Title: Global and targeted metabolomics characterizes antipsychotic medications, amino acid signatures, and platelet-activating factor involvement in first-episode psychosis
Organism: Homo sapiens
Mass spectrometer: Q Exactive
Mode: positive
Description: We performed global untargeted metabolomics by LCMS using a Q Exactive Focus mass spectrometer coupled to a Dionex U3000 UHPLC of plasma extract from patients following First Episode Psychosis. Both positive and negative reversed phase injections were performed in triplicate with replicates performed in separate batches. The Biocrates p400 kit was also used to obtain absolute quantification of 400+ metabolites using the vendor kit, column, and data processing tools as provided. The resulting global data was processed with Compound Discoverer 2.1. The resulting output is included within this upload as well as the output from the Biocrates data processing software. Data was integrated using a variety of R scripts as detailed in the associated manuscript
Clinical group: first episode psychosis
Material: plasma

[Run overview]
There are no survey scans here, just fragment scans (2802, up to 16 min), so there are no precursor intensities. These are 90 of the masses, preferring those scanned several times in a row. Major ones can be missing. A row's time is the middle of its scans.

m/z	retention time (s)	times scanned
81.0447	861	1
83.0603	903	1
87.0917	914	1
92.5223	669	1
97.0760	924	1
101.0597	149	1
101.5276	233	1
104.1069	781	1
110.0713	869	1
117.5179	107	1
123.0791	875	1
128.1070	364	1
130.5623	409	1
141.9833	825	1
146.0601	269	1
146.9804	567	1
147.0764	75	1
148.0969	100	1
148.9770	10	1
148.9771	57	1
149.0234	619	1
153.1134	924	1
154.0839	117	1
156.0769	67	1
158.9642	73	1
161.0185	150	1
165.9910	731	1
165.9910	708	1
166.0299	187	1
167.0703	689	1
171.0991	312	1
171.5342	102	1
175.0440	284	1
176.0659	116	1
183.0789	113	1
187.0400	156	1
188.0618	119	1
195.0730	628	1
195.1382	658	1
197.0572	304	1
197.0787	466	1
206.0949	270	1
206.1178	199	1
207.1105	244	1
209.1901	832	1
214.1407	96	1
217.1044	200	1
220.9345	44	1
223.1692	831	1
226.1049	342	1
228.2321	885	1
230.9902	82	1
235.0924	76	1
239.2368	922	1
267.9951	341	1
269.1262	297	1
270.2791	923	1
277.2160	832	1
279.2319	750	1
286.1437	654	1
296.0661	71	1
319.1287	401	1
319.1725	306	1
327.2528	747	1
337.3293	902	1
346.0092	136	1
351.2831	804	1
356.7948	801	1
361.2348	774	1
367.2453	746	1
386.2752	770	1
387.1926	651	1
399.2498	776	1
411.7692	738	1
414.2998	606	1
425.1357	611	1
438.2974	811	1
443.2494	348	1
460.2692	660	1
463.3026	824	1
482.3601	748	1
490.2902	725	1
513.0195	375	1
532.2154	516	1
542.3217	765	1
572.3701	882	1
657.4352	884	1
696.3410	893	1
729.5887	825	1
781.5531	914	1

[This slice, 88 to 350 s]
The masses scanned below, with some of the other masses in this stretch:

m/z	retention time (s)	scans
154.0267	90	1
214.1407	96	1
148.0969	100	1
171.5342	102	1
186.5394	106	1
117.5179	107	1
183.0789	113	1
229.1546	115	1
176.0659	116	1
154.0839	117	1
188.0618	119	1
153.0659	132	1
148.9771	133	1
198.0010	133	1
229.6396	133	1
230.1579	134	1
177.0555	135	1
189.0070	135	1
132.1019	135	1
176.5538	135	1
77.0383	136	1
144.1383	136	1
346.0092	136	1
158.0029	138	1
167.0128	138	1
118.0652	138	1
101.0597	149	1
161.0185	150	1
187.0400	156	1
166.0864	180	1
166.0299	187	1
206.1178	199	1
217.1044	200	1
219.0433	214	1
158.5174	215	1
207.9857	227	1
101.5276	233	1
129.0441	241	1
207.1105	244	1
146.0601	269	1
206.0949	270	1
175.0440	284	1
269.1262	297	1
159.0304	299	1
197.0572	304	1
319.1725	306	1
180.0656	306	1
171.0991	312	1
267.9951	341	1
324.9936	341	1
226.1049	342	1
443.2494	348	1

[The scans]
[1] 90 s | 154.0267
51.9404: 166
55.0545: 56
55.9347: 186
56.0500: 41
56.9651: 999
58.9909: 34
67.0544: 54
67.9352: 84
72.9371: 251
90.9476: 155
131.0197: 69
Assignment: Likely inorganic or metal-containing ion. Estimated probability 0.80.

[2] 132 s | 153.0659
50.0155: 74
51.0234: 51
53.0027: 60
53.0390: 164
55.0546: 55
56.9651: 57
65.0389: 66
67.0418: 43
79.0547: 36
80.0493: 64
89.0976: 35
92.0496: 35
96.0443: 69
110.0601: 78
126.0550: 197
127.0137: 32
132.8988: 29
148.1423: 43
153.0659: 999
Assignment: Likely N1-Methyl-2-pyridone-5-carboxamide, Cn1cc(C(N)=O)ccc1=O (C7H8N2O2, [M+H]+). Estimated probability 0.90. Class: Pyridines and derivatives.
Peaks: m/z 50.0155 C4H2+• | m/z 51.0234 C4H3+ | m/z 53.0027 C3HO+ | m/z 53.0390 C4H5+ | m/z 55.0546 C4H7+ (C3H2N2O2 lost) | m/z 65.0389 C5H5+ (C2H4N2O2 lost) | m/z 79.0547 C6H7+ (CH2N2O2 lost) | m/z 80.0493 C5H6N+ (C2H3NO2 lost) | m/z 92.0496 C6H6N+ (CH3NO2 lost) | m/z 96.0443 C5H6NO+ (C2H3NO lost) | m/z 110.0601 C6H8NO+ (HNCO lost) | m/z 126.0550 C6H8NO2+ (HCN lost) | m/z 153.0659 precursor
Ranked candidates for C7H8N2O2 [M+H]+: N1-Methyl-2-pyridone-5-carboxamide, Cn1cc(C(N)=O)ccc1=O (90%) | other (10%)

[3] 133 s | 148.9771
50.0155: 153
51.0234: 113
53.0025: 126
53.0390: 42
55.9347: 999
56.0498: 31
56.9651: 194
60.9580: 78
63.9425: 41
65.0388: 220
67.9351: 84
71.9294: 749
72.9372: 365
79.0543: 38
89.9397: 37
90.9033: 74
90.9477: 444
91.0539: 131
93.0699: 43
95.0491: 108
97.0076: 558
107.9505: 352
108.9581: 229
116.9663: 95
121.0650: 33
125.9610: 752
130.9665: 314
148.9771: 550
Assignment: Likely inorganic or metal-containing ion. Estimated probability 0.80.

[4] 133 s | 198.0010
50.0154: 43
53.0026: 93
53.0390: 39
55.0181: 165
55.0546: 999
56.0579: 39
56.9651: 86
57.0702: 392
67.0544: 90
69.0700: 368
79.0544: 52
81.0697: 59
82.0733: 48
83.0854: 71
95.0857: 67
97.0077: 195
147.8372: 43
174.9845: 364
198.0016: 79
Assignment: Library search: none. No confident formula.

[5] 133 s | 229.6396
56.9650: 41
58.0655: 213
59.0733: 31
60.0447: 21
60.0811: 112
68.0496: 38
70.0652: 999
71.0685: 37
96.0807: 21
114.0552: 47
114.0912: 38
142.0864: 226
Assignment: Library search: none. No confident formula.

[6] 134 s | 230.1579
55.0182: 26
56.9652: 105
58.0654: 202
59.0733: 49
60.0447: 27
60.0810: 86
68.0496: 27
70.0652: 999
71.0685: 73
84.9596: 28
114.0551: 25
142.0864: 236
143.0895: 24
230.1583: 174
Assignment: The ion is C11H21N2O3+. What was isolated is the M+1 isotope of that ion. Estimated probability 0.98.

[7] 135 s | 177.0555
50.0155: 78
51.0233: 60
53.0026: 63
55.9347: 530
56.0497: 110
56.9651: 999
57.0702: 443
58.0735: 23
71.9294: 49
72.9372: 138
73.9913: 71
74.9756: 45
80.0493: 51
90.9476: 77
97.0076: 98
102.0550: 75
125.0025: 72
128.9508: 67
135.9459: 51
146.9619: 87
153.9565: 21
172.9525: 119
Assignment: Tentative composition C10H9O3+. The call may need more than this one scan. Some main peaks are unassigned, so the spectrum may be mixed.

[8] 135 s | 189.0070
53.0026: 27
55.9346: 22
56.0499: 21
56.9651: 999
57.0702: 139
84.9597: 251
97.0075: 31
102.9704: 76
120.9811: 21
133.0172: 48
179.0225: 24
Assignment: Probably not a sample metabolite as such: calcium adduct ion, CaC5H9O5+. Estimated probability 0.65.

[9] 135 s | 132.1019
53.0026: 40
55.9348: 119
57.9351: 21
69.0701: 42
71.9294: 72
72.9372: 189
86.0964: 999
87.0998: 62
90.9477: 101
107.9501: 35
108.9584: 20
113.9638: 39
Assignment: Tentatively Isoleucine, CCC(C)C(N)C(=O)O or a related isomer (C6H13NO2, [M+H]+). Estimated probability 0.62. Class: Carboxylic acids and derivatives.
Peaks: m/z 69.0701 C5H9+ (CH5NO2 lost) | m/z 86.0964 C5H12N+ (CH2O2 lost)

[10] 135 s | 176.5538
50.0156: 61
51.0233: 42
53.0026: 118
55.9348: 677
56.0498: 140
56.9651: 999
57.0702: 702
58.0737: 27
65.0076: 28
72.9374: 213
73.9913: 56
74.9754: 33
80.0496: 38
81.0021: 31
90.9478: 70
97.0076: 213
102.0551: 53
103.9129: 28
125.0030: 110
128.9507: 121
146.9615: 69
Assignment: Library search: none. No confident formula.

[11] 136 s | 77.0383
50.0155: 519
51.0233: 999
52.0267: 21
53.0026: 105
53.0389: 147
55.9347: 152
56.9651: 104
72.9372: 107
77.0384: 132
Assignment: Tentative composition C6H5+. Estimated probability 0.67.
Peaks: m/z 50.0155 C4H2+• | m/z 51.0233 C4H3+ (C2H2 lost) | m/z 77.0384 precursor

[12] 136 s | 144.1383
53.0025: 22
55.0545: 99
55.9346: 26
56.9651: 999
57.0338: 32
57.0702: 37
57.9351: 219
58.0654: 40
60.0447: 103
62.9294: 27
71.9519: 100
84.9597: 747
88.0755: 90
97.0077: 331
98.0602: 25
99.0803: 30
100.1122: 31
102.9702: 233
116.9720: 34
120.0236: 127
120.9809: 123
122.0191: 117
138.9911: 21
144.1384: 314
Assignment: Tentative composition C8H18NO+. The call may need more than this one scan. Some main peaks are unassigned, so the spectrum may be mixed.

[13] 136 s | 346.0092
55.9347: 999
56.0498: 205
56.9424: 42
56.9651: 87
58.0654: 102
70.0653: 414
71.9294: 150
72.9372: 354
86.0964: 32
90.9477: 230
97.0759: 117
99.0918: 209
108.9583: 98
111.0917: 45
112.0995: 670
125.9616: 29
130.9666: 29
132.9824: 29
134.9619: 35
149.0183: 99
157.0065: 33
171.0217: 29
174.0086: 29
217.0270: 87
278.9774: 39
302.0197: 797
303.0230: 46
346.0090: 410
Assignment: Probably not a sample metabolite as such: iron adduct ion, FeC10H14N2O8+. Estimated probability 0.52.

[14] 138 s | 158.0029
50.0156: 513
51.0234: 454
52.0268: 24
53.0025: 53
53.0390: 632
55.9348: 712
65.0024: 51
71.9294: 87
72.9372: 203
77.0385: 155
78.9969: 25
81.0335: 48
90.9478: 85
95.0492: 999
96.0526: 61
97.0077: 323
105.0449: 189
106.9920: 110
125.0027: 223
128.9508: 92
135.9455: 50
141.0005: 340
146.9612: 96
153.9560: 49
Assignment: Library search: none. No confident formula.

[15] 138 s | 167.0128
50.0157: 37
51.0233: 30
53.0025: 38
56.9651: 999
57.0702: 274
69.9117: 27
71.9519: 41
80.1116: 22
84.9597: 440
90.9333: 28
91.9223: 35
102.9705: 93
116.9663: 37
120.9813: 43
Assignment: Likely inorganic or metal-containing ion. Estimated probability 0.80.

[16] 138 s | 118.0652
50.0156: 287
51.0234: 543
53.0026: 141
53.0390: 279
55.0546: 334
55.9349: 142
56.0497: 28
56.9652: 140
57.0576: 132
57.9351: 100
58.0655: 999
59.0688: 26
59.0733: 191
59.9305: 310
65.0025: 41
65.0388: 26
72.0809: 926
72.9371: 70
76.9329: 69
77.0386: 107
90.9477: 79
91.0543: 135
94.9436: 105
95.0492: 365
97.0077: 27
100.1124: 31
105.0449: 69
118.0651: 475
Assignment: The ion is C8H8N+.

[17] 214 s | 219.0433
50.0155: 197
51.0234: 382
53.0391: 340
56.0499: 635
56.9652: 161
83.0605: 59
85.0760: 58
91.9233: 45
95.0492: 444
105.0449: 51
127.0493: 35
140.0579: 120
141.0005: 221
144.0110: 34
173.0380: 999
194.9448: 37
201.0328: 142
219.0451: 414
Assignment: Best formula C7H10N2O4S as [M+H]+; not identified further.
Peaks: m/z 50.0155 C4H2+• | m/z 51.0234 C4H3+ | m/z 53.0391 C4H5+ | m/z 56.0499 C3H6N+ | m/z 83.0605 C4H7N2+ | m/z 85.0760 C4H9N2+ | m/z 95.0492 C6H7O+ | m/z 105.0449 C6H5N2+ | m/z 140.0579 C6H8N2O2+• | m/z 141.0005 C6H5O2S+ (CH6N2O2 lost) | m/z 173.0380 C6H9N2O2S+ (CH2O2 lost) | m/z 201.0328 C7H9N2O3S+ (H2O lost) | m/z 219.0451 precursor

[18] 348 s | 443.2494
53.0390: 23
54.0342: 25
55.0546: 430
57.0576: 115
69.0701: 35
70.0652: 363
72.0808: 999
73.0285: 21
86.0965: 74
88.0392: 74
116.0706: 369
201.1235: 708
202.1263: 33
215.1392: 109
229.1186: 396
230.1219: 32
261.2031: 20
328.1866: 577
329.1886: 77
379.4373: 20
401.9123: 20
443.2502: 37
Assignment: Ion C20H35N4O7+, likely [M+H]+ of C20H34N4O7; structure open. Estimated probability 0.97.
Peaks: m/z 55.0546 C4H7+ | m/z 70.0652 C4H8N+ | m/z 72.0808 C4H10N+ | m/z 86.0965 C5H12N+ | m/z 88.0392 C3H6NO2+ | m/z 116.0706 C5H10NO2+ | m/z 201.1235 C9H17N2O3+ | m/z 215.1392 C10H19N2O3+ | m/z 229.1186 C10H17N2O4+ | m/z 328.1866 C15H26N3O5+ | m/z 443.2502 precursor

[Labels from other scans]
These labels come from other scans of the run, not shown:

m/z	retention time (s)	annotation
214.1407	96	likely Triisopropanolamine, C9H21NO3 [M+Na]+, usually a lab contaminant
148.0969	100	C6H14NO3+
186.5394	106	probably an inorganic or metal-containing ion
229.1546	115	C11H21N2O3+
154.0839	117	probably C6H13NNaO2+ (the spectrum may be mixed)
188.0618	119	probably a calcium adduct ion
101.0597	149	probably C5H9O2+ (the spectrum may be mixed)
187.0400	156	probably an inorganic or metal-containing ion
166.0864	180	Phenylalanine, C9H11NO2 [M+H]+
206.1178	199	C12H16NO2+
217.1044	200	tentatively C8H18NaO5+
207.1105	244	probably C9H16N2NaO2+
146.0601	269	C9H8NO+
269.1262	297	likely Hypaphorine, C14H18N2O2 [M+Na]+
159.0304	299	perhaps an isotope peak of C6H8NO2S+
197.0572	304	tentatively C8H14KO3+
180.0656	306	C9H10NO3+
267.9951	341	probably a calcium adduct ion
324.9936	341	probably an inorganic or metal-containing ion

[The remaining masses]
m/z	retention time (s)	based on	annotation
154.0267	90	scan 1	probably an inorganic or metal-containing ion
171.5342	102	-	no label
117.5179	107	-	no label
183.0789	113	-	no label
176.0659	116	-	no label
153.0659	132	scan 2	likely N1-Methyl-2-pyridone-5-carboxamide, C7H8N2O2 [M+H]+
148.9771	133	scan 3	probably an inorganic or metal-containing ion
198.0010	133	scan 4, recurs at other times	no label (perhaps background, or a peak's tail)
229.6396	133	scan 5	no label
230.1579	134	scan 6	perhaps an isotope peak of C11H21N2O3+
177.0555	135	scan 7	tentatively C10H9O3+ (the spectrum may be mixed)
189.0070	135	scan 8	probably a calcium adduct ion
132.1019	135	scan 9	tentatively Isoleucine or an isomer, C6H13NO2 [M+H]+
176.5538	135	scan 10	no label
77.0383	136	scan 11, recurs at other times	tentatively C6H5+ (perhaps background, or a peak's tail)
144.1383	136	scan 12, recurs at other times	tentatively C8H18NO+ (the spectrum may be mixed) (perhaps background, or a peak's tail)
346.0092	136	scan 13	probably an iron adduct ion
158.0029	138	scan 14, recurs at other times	no label (perhaps background, or a peak's tail)
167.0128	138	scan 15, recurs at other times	probably an inorganic or metal-containing ion (perhaps background, or a peak's tail)
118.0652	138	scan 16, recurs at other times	probably C8H8N+ (perhaps background, or a peak's tail)
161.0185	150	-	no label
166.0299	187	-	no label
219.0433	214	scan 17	probably C7H10N2O4S [M+H]+
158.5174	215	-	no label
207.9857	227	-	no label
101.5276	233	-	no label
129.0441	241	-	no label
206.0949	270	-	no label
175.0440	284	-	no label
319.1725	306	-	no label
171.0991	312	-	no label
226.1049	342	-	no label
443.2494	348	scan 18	probably C20H34N4O7 [M+H]+